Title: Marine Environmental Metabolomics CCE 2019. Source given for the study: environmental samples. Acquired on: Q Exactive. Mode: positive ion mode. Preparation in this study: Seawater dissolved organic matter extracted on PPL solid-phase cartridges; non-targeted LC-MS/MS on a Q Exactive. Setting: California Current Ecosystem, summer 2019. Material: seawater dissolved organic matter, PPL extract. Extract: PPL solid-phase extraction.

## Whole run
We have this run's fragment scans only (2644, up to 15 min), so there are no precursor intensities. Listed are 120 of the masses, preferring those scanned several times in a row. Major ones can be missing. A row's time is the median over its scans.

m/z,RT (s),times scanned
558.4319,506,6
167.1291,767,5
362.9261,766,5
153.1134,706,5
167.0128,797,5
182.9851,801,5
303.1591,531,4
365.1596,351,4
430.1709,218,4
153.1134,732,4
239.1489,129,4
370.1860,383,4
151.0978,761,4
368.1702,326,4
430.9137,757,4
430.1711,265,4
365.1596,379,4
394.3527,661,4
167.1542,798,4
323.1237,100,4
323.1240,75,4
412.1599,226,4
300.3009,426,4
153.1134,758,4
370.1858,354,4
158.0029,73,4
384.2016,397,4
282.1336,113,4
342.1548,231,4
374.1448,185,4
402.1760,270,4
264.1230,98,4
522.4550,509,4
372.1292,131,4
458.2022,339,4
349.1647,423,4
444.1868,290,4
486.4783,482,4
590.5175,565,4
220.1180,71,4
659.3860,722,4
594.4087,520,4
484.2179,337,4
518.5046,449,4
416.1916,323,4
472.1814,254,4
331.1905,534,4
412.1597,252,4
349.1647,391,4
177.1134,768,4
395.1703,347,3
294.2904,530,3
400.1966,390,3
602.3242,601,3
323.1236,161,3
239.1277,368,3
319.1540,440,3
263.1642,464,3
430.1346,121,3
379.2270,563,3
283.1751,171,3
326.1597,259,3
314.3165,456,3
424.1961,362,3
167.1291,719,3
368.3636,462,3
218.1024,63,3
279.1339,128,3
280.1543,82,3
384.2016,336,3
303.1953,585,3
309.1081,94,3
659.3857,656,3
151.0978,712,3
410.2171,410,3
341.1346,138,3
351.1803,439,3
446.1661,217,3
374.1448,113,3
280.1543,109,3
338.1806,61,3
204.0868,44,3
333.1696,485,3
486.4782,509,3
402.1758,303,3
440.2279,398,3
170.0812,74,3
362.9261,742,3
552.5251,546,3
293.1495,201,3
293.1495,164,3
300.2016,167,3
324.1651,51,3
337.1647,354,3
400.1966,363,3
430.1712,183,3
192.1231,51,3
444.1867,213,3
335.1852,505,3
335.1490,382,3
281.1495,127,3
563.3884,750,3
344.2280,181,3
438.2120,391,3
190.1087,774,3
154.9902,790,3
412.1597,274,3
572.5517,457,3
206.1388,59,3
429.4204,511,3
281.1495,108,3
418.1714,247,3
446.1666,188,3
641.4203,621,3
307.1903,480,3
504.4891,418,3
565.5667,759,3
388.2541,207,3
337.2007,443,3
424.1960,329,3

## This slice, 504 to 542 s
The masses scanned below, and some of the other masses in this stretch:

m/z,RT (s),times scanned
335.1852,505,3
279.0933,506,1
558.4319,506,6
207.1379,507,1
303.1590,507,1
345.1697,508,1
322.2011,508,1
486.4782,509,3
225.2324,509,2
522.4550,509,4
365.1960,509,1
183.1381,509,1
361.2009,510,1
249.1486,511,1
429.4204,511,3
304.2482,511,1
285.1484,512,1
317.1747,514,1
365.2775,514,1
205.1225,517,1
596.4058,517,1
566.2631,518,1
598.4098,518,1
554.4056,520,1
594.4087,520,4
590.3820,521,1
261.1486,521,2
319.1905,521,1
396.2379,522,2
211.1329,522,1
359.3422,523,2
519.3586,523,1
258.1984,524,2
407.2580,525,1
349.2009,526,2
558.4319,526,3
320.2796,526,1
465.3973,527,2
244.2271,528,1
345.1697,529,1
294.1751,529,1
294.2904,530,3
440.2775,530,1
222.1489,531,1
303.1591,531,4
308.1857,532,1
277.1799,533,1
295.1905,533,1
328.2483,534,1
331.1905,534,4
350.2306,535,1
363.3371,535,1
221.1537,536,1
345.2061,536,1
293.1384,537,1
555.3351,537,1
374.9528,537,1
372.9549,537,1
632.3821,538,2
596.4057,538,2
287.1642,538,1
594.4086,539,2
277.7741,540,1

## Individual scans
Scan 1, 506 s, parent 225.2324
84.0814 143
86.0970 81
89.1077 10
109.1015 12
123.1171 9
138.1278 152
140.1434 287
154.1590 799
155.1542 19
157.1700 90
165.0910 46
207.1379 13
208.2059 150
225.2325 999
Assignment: Likely formula C14H28N2 ([M+H]+, ion C14H29N2+). (p = 0.96).
Annotated peaks: 225.2325 C14H29N2+ (precursor) | 208.2059 C14H26N+ (loss of NH3) | 157.1700 C9H21N2+ (loss of C5H8) | 154.1590 C10H20N+ (loss of C4H9N) | 140.1434 C9H18N+ (loss of C5H11N) | 138.1278 C9H16N+ (loss of C5H13N) | 86.0970 C5H12N+ (loss of C9H17N) | 84.0814 C5H10N+ (loss of C9H19N)

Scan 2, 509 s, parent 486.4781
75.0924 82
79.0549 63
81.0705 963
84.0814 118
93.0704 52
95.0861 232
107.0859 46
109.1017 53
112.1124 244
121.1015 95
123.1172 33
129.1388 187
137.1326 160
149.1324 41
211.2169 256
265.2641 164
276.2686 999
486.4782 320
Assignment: Likely formula C32H59N3 ([M+H]+, ion C32H60N3+). (p = 0.79).
Annotated peaks: 486.4782 C32H60N3+ (precursor) | 276.2686 C19H34N+ | 265.2641 C17H33N2+ | 211.2169 C13H27N2+ | 149.1324 C11H17+ | 137.1326 C10H17+ | 129.1388 C7H17N2+ | 112.1124 C7H14N+ | 109.1017 C8H13+ | 107.0859 C8H11+ | 95.0861 C7H11+ | 93.0704 C7H9+ | 84.0814 C5H10N+ | 81.0705 C6H9+ | 79.0549 C6H7+ | 75.0924 C3H11N2+
Candidates for C32H59N3 [M+H]+, with the chance of each: CC(C)=CCCC(C)=CCCC(C)=CCNCCCCNCCCNCC=C(C)CCC=C(C)C (in silico) 0.07 | CC(C)=CCCC(C)=CCCC(C)=CCNCCCCN(CC=C(C)CCC=C(C)C)CCCN (in silico) 0.03 | none of these 0.90

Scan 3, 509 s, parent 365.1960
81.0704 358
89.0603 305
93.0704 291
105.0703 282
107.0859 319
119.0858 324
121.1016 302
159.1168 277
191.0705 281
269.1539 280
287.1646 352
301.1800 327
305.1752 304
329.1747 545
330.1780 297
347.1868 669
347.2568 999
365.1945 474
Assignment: Likely formula C20H28O6 ([M+H]+, ion C20H29O6+). (p = 0.98).
Annotated peaks: 365.1945 C20H29O6+ (precursor) | 347.1868 C20H27O5+ (loss of H2O) | 305.1752 C18H25O4+ (loss of C2H4O2) | 301.1800 C19H25O3+ (loss of CH2O2 + H2O) | 287.1646 C18H23O3+ (loss of C2H6O3) | 269.1539 C18H21O2+ | 191.0705 C11H11O3+ (loss of C9H18O3) | 159.1168 C12H15+ | 119.0858 C9H11+ | 107.0859 C8H11+ | 105.0703 C8H9+ | 93.0704 C7H9+ | 89.0603 C4H9O2+ | 81.0704 C6H9+
Candidates for C20H28O6 [M+H]+, with the chance of each: COC(=O)C1(C)CCCC2(C)C1CCC1(O)OC12CCC1=CCOC1=O 0.19 | Amarolide, CC1CC(O)C(=O)C2(C)C1CC1OC(=O)CC3C(C)C(=O)C(O)C2C13C 0.08 | COC(=O)C1C2C(C)(O)C3OC=CC2(O3)C2CCC3(O)CC12CC3(C)C 0.04 | COC1CC2(CCC3(CCC4OC(=O)C5(C)CCCC3(C)C45)O2)C(=O)O1 0.03 | none of these 0.66

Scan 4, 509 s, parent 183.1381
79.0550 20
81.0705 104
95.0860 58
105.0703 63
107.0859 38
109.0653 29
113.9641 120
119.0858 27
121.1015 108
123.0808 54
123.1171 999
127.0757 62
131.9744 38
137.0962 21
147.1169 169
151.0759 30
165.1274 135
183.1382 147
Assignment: Likely formula C11H18O2 ([M+H]+, ion C11H19O2+). (p = 0.81).
Annotated peaks: 183.1382 C11H19O2+ (precursor) | 165.1274 C11H17O+ (loss of H2O) | 147.1169 C11H15+ (loss of 2 H2O) | 127.0757 C7H11O2+ (loss of C4H8) | 123.1171 C9H15+ (loss of C2H4O2) | 123.0808 C8H11O+ (loss of C3H8O) | 105.0703 C8H9+ | 95.0860 C7H11+ (loss of C4H8O2) | 81.0705 C6H9+ (loss of C5H10O2)
Candidates for C11H18O2 [M+H]+, with the chance of each: CC1(C)CCCC2(C)OC(=O)CC12 0.09 | 6-(3-hexenyl)tetrahydro-2H-pyran-2-one, CCC=CCCC1CCCC(=O)O1 0.07 | none of these 0.84

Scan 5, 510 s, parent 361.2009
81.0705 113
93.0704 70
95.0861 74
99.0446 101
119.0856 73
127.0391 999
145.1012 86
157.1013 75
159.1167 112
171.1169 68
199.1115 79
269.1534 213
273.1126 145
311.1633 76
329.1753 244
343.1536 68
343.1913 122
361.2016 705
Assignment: Composition C21H29O5+; not identified further. (p = 1.00).
Annotated peaks: 361.2016 C21H29O5+ (precursor) | 343.1913 C21H27O4+ (loss of H2O) | 329.1753 C20H25O4+ (loss of CH4O) | 273.1126 C16H17O4+ (loss of C5H12O) | 199.1115 C14H15O+ (loss of C7H14O4) | 171.1169 C13H15+ (loss of C8H14O5) | 159.1167 C12H15+ | 157.1013 C12H13+ | 127.0391 C6H7O3+ | 119.0856 C9H11+ | 99.0446 C5H7O2+ | 95.0861 C7H11+ | 93.0704 C7H9+ | 81.0705 C6H9+

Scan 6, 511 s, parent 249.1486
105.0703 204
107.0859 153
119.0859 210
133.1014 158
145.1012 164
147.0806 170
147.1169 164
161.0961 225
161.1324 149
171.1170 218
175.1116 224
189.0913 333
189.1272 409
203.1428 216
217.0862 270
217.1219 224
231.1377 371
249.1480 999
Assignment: Likely formula C15H20O3 ([M+H]+, ion C15H21O3+). (p = 0.84).
Annotated peaks: 249.1480 C15H21O3+ (precursor) | 203.1428 C14H19O+ (loss of CH2O2) | 189.1272 C13H17O+ (loss of C2H4O2) | 189.0913 C12H13O2+ (loss of C3H8O) | 175.1116 C12H15O+ (loss of C3H6O2) | 171.1170 C13H15+ (loss of C2H6O3) | 161.1324 C12H17+ (loss of C3H4O3) | 161.0961 C11H13O+ (loss of C4H8O2) | 147.1169 C11H15+ (loss of C4H6O3) | 147.0806 C10H11O+ (loss of C5H10O2) | 119.0859 C9H11+ (loss of C6H10O3) | 107.0859 C8H11+ (loss of C7H10O3) | 105.0703 C8H9+ (loss of C7H12O3)

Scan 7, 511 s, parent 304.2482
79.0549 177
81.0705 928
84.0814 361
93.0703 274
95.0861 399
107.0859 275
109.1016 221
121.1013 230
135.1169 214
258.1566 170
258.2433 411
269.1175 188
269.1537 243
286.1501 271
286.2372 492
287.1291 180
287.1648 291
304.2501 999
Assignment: Likely formula C16H33NO4 ([M+H]+, ion C16H34NO4+). (p = 0.85).
Annotated peaks: 304.2501 C16H34NO4+ (precursor) | 258.2433 C15H32NO2+ (loss of CH2O2) | 135.1169 C10H15+ | 109.1016 C8H13+ | 107.0859 C8H11+ | 95.0861 C7H11+ | 93.0703 C7H9+ | 84.0814 C5H10N+ | 81.0705 C6H9+ | 79.0549 C6H7+

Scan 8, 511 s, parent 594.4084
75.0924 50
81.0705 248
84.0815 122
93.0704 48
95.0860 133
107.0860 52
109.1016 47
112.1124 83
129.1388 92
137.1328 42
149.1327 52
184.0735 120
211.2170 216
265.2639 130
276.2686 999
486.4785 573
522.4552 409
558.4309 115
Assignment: By mass alone: 149.1327 C11H17+, 129.1388 C7H17N2+, 112.1124 C7H14N+, 107.0860 C8H11+, 95.0860 C7H11+, 84.0815 C5H10N+, 81.0705 C6H9+.

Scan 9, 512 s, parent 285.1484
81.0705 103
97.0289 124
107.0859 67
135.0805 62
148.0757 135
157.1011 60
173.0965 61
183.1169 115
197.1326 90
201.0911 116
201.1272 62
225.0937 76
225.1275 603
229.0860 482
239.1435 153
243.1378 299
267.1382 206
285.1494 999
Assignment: Composition C18H21O3+; not identified further. (p = 1.00).
Annotated peaks: 285.1494 C18H21O3+ (precursor) | 267.1382 C18H19O2+ (loss of H2O) | 243.1378 C16H19O2+ (loss of C2H2O) | 239.1435 C17H19O+ (loss of CH2O2) | 229.0860 C14H13O3+ (loss of C4H8) | 225.1275 C16H17O+ (loss of C2H4O2) | 201.1272 C14H17O+ (loss of C4H4O2) | 201.0911 C13H13O2+ (loss of C5H8O) | 197.1326 C15H17+ (loss of C3H4O3) | 183.1169 C14H15+ (loss of C4H6O3) | 173.0965 C12H13O+ (loss of C6H8O2) | 157.1011 C12H13+ (loss of C6H8O3) | 135.0805 C9H11O+ (loss of C9H10O2) | 107.0859 C8H11+ (loss of C10H10O3) | 97.0289 C5H5O2+ (loss of C13H16O) | 81.0705 C6H9+

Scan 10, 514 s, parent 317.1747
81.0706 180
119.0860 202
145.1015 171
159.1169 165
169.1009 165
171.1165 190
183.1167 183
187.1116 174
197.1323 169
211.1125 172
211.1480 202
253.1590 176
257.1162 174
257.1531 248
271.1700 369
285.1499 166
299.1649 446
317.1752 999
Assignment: Likely formula C19H24O4 ([M+H]+, ion C19H25O4+). (p = 0.75).
Annotated peaks: 317.1752 C19H25O4+ (precursor) | 299.1649 C19H23O3+ (loss of H2O) | 285.1499 C18H21O3+ (loss of CH4O) | 271.1700 C18H23O2+ (loss of CH2O2) | 253.1590 C18H21O+ (loss of CH2O2 + H2O) | 211.1480 C16H19+ (loss of C3H6O4) | 211.1125 C15H15O+ (loss of C4H10O3) | 197.1323 C15H17+ (loss of C4H8O4) | 187.1116 C13H15O+ (loss of C6H10O3) | 183.1167 C14H15+ (loss of C5H10O4) | 171.1165 C13H15+ (loss of C6H10O4) | 169.1009 C13H13+ (loss of C6H12O4) | 159.1169 C12H15+ (loss of C7H10O4) | 119.0860 C9H11+ (loss of C10H14O4) | 81.0706 C6H9+

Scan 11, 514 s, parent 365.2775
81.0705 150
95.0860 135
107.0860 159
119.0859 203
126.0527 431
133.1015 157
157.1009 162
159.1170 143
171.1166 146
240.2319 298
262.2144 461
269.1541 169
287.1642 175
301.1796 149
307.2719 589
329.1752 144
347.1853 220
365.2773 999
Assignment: Ion formula probably C19H38N2NaO3+. This scan alone may not settle the call. (p = 0.88).
Annotated peaks: 365.2773 C19H38N2NaO3+ (precursor) | 262.2144 C15H29NNaO+ (loss of C4H9NO2) | 171.1166 C13H15+ | 159.1170 C12H15+ | 157.1009 C12H13+ | 126.0527 C4H9NNaO2+ | 119.0859 C9H11+ | 107.0860 C8H11+ | 95.0860 C7H11+ | 81.0705 C6H9+

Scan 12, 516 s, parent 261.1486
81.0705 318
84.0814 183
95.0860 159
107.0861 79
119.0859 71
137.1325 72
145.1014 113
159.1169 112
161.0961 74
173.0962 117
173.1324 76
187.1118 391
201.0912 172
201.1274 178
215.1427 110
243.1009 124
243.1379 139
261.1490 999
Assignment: Precursor loses H2O to 243.1379, CH2O2 to 215.1427, C2H4O2 to 201.1274. By mass alone: 173.0962 C12H13O+, 159.1169 C12H15+, 137.1325 C10H17+, 119.0859 C9H11+, 107.0861 C8H11+, 95.0860 C7H11+, 84.0814 C5H10N+, 81.0705 C6H9+. Often a marker: 84.0814 (lysine or pipecolate immonium); isomers are possible.

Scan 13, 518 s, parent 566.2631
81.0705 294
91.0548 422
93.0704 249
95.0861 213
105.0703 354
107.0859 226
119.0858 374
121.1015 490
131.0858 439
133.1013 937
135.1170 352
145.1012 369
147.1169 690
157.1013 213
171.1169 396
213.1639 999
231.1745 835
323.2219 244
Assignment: A weak lead: SQMG 16:4, C25H40O11S, [M+NH4]+. (p = 0.56).
Annotated peaks: 323.2219 C19H31O4+ | 231.1745 C16H23O+ | 213.1639 C16H21+ | 171.1169 C13H15+ | 157.1013 C12H13+ | 147.1169 C11H15+ | 135.1170 C10H15+ | 131.0858 C10H11+ | 119.0858 C9H11+ | 107.0859 C8H11+ | 105.0703 C8H9+ | 95.0861 C7H11+ | 93.0704 C7H9+ | 91.0548 C7H7+ | 81.0705 C6H9+

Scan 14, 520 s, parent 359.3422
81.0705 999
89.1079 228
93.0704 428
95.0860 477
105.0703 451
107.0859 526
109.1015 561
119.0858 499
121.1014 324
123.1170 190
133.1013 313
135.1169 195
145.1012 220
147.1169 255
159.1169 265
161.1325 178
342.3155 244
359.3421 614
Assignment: Likely formula C24H42N2 ([M+H]+, ion C24H43N2+). (p = 0.79).
Annotated peaks: 359.3421 C24H43N2+ (precursor) | 161.1325 C12H17+ (loss of C12H26N2) | 159.1169 C12H15+ | 147.1169 C11H15+ | 135.1169 C10H15+ | 123.1170 C9H15+ | 119.0858 C9H11+ | 109.1015 C8H13+ | 107.0859 C8H11+ | 105.0703 C8H9+ | 95.0860 C7H11+ | 93.0704 C7H9+ | 89.1079 C4H13N2+ | 81.0705 C6H9+

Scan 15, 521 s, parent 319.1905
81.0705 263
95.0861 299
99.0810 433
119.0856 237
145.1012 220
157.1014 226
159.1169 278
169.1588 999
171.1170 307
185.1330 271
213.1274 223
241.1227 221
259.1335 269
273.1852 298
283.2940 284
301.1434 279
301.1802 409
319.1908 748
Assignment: Composition C19H27O4+; not identified further. (p = 1.00).
Annotated peaks: 319.1908 C19H27O4+ (precursor) | 301.1802 C19H25O3+ (loss of H2O) | 273.1852 C18H25O2+ (loss of CH2O2) | 259.1335 C16H19O3+ (loss of C3H8O) | 241.1227 C16H17O2+ | 213.1274 C15H17O+ (loss of C4H10O3) | 185.1330 C14H17+ (loss of C5H10O4) | 171.1170 C13H15+ (loss of C6H12O4) | 169.1588 C11H21O+ (loss of C8H6O3) | 159.1169 C12H15+ (loss of C7H12O4) | 157.1014 C12H13+ (loss of C7H14O4) | 119.0856 C9H11+ | 99.0810 C6H11O+ | 95.0861 C7H11+ | 81.0705 C6H9+

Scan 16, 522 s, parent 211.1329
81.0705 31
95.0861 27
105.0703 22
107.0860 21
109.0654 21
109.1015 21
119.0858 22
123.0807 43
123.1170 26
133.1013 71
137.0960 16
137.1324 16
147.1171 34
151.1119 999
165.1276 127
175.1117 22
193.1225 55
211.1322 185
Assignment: Likely formula C12H18O3 ([M+H]+, ion C12H19O3+). (p = 0.92).
Annotated peaks: 211.1322 C12H19O3+ (precursor) | 193.1225 C12H17O2+ (loss of H2O) | 165.1276 C11H17O+ (loss of CH2O2) | 151.1119 C10H15O+ (loss of C2H4O2) | 123.0807 C8H11O+ (loss of C4H8O2)
Candidates for C12H18O3 [M+H]+, with the chance of each: Jasmonic acid, CCC=CCC1C(=O)CCC1CC(=O)O 0.21 | CCCc1oc(CCC(=O)O)c(C)c1C (in silico) 0.09 | none of these 0.70

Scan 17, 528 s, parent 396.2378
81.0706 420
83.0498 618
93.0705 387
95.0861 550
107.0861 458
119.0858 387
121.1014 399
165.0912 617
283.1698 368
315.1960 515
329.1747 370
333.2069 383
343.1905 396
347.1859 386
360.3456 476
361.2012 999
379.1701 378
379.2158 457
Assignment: Likely formula C21H30O6 ([M+NH4]+, ion C21H34NO6+). (p = 0.91).
Annotated peaks: 361.2012 C21H29O5+ (loss of H2O + NH3) | 347.1859 C20H27O5+ | 343.1905 C21H27O4+ (loss of 2 H2O + NH3) | 333.2069 C20H29O4+ (loss of CH5NO2) | 315.1960 C20H27O3+ | 283.1698 C19H23O2+ | 165.0912 C10H13O2+ | 119.0858 C9H11+ | 107.0861 C8H11+ | 95.0861 C7H11+ | 93.0705 C7H9+ | 83.0498 C5H7O+ | 81.0706 C6H9+

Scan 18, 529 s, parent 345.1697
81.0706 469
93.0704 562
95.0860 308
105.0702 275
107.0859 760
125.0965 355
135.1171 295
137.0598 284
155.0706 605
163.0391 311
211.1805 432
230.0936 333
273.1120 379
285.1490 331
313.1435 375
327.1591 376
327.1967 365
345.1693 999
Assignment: Composition C20H25O5+; not identified further. (p = 1.00).
Annotated peaks: 345.1693 C20H25O5+ (precursor) | 313.1435 C19H21O4+ (loss of CH4O) | 285.1490 C18H21O3+ (loss of C2H4O2) | 230.0936 C14H14O3+• | 163.0391 C9H7O3+ (loss of C11H18O2) | 155.0706 C8H11O3+ (loss of C12H14O2) | 137.0598 C8H9O2+ | 135.1171 C10H15+ | 125.0965 C8H13O+ | 107.0859 C8H11+ | 105.0702 C8H9+ | 95.0860 C7H11+ | 93.0704 C7H9+ | 81.0706 C6H9+

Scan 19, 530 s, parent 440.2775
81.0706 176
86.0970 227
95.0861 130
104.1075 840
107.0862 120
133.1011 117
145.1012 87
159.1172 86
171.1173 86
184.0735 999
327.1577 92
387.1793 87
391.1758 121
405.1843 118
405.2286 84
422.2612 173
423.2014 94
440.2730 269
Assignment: lysophosphatidylcholine; LPC 12:0; C20H42NO7P; [M+H]+.
Annotated peaks: 327.1577 C13H28O7P+ (loss of C7H15N) | 184.0735 C5H15NO4P+ | 171.1173 C13H15+ | 159.1172 C12H15+ | 107.0862 C8H11+ | 104.1075 C5H14NO+ | 95.0861 C7H11+ | 86.0970 C5H12N+ | 81.0706 C6H9+

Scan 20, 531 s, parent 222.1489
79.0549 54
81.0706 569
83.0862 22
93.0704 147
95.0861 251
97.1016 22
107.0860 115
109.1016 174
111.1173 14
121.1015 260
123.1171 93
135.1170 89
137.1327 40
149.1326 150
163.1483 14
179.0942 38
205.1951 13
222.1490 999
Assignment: Composition C13H20NO2+; not identified further. (p = 0.99).
Annotated peaks: 222.1490 C13H20NO2+ (precursor) | 149.1326 C11H17+ (loss of C2H3NO2) | 137.1327 C10H17+ (loss of C3H3NO2) | 135.1170 C10H15+ (loss of C3H5NO2) | 123.1171 C9H15+ (loss of C4H5NO2) | 109.1016 C8H13+ (loss of C5H7NO2) | 107.0860 C8H11+ (loss of C5H9NO2) | 95.0861 C7H11+ (loss of C6H9NO2) | 93.0704 C7H9+ (loss of C6H11NO2) | 81.0706 C6H9+ (loss of C7H11NO2) | 79.0549 C6H7+ (loss of C7H13NO2)

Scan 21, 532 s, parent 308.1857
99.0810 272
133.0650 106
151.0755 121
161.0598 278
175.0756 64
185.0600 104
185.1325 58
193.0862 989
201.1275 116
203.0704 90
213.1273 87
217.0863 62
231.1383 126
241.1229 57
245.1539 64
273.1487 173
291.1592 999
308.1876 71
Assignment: Composition C17H26NO4+; not identified further. (p = 1.00).
Annotated peaks: 308.1876 C17H26NO4+ (precursor) | 291.1592 C17H23O4+ (loss of NH3) | 273.1487 C17H21O3+ (loss of H2O + NH3) | 245.1539 C16H21O2+ (loss of CH5NO2) | 241.1229 C16H17O2+ | 231.1383 C15H19O2+ (loss of C2H7NO2) | 213.1273 C15H17O+ | 201.1275 C14H17O+ (loss of C3H9NO3) | 193.0862 C11H13O3+ (loss of C6H13NO) | 185.1325 C14H17+ (loss of C3H9NO4) | 175.0756 C11H11O2+ (loss of C6H15NO2) | 161.0598 C10H9O2+ (loss of C7H17NO2) | 151.0755 C9H11O2+ (loss of C8H15NO2) | 133.0650 C9H9O+ (loss of C8H17NO3) | 99.0810 C6H11O+

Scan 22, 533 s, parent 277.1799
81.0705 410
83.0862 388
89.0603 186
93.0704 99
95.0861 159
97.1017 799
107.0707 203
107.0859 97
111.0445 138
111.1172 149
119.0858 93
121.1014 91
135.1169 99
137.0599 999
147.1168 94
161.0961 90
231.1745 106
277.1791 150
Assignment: Composition C17H25O3+; not identified further. (p = 1.00).
Annotated peaks: 277.1791 C17H25O3+ (precursor) | 231.1745 C16H23O+ (loss of CH2O2) | 161.0961 C11H13O+ (loss of C6H12O2) | 147.1168 C11H15+ (loss of C6H10O3) | 137.0599 C8H9O2+ (loss of C9H16O) | 135.1169 C10H15+ (loss of C7H10O3) | 119.0858 C9H11+ (loss of C8H14O3) | 111.1172 C8H15+ (loss of C9H10O3) | 111.0445 C6H7O2+ (loss of C11H18O) | 107.0859 C8H11+ (loss of C9H14O3) | 107.0707 C4H11O3+ (loss of C13H14) | 97.1017 C7H13+ (loss of C10H12O3) | 95.0861 C7H11+ (loss of C10H14O3) | 93.0704 C7H9+ (loss of C10H16O3) | 83.0862 C6H11+ (loss of C11H14O3) | 81.0705 C6H9+ (loss of C11H16O3)

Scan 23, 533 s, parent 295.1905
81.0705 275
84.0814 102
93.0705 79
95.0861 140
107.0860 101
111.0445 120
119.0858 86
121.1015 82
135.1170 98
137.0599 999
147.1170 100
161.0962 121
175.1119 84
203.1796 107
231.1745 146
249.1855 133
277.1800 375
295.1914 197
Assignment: The ion is best explained as C17H27O4+.
Annotated peaks: 295.1914 C17H27O4+ (precursor) | 277.1800 C17H25O3+ (loss of H2O) | 249.1855 C16H25O2+ (loss of CH2O2) | 231.1745 C16H23O+ (loss of CH2O2 + H2O) | 203.1796 C15H23+ (loss of C2H4O4) | 175.1119 C12H15O+ (loss of C5H12O3) | 161.0962 C11H13O+ (loss of C6H14O3) | 147.1170 C11H15+ (loss of C6H12O4) | 137.0599 C8H9O2+ (loss of C9H18O2) | 135.1170 C10H15+ (loss of C7H12O4) | 119.0858 C9H11+ (loss of C8H16O4) | 111.0445 C6H7O2+ (loss of C11H20O2) | 107.0860 C8H11+ (loss of C9H16O4) | 95.0861 C7H11+ | 93.0705 C7H9+ | 81.0705 C6H9+

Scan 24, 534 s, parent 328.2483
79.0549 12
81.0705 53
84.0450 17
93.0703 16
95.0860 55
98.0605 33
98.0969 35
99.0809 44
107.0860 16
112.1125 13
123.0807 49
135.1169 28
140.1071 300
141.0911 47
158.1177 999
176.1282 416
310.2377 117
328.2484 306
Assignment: C18H33NO4, [M+H]+: CC(C)CC1NC(=O)CCCCCCCC(C)OC(=O)CC1O or an isomer (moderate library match).
Annotated peaks: 328.2484 C18H34NO4+ (precursor) | 310.2377 C18H32NO3+ (loss of H2O) | 176.1282 C8H18NO3+ (loss of C10H16O) | 158.1177 C8H16NO2+ (loss of C10H18O2) | 140.1071 C8H14NO+ (loss of C10H20O3) | 135.1169 C10H15+ (loss of C8H19NO4) | 123.0807 C8H11O+ | 112.1125 C7H14N+ | 107.0860 C8H11+

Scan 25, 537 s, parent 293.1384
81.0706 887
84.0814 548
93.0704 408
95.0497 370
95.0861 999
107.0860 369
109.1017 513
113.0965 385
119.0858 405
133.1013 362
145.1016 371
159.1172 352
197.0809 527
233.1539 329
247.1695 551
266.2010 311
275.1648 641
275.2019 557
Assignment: By mass alone: 159.1172 C12H15+, 119.0858 C9H11+, 113.0965 C7H13O+, 109.1017 C8H13+, 107.0860 C8H11+, 95.0861 C7H11+, 95.0497 C6H7O+, 93.0704 C7H9+, 84.0814 C5H10N+, 81.0706 C6H9+. Often a marker: 84.0814 (lysine or pipecolate immonium); isomers are possible.

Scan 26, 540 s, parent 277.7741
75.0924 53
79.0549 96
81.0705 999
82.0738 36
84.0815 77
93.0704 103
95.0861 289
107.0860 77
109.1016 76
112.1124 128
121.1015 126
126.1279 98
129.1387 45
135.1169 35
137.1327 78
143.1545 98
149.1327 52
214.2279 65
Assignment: By mass alone: 75.0924 C3H11N2+.

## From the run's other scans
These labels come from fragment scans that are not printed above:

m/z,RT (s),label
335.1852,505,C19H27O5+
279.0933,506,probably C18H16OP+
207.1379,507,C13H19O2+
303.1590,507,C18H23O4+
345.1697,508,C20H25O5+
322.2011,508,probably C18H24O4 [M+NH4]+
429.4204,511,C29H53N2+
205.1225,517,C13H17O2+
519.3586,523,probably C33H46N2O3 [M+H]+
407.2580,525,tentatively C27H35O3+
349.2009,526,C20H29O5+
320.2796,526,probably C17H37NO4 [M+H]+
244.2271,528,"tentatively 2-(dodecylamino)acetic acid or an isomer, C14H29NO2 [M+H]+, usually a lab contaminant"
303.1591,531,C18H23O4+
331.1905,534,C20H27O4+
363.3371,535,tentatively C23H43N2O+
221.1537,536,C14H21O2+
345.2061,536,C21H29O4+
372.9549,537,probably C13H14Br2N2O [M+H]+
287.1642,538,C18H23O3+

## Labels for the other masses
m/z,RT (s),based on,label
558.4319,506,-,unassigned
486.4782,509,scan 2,probably C32H59N3 [M+H]+
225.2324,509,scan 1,probably C14H28N2 [M+H]+
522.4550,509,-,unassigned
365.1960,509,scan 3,probably C20H28O6 [M+H]+
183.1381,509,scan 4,probably C11H18O2 [M+H]+
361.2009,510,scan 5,C21H29O5+
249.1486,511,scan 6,probably C15H20O3 [M+H]+
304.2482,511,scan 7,probably C16H33NO4 [M+H]+
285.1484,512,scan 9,C18H21O3+
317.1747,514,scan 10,probably C19H24O4 [M+H]+
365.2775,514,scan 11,tentatively C19H38N2NaO3+
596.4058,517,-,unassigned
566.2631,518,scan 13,"tentatively SQMG 16:4, C25H40O11S [M+NH4]+"
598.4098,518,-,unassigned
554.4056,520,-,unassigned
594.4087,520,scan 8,unassigned
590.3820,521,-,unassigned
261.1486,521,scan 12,unassigned
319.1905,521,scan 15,C19H27O4+
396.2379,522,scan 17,probably C21H30O6 [M+NH4]+
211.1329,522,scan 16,probably C12H18O3 [M+H]+
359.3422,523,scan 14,probably C24H42N2 [M+H]+
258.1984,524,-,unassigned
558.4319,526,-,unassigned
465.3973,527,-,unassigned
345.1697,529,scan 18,C20H25O5+
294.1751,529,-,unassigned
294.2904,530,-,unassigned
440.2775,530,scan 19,"LPC 12:0, C20H42NO7P [M+H]+"
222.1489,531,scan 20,C13H20NO2+
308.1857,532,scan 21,C17H26NO4+
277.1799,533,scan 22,C17H25O3+
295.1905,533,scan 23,C17H27O4+
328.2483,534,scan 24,"tentatively CC(C)CC1NC(=O)CCCCCCCC(C)OC(=O)CC1O or an isomer, C18H33NO4 [M+H]+"
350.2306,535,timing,probably [M+Na]+ of the molecule that gives 328.2483 (tentatively CC(C)CC1NC(=O)CCCCCCCC(C)OC(=O)CC1O or an isomer)
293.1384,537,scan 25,unassigned
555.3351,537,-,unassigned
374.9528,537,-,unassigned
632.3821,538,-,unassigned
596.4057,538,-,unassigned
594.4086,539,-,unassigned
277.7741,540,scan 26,unassigned

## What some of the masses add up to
- At 534 s, 2 masses probably come from one molecule, tentatively CC(C)CC1NC(=O)CCCCCCCC(C)OC(=O)CC1O or an isomer (C18H33NO4): 328.2483 [M+H]+ and 350.2306 [M+Na]+.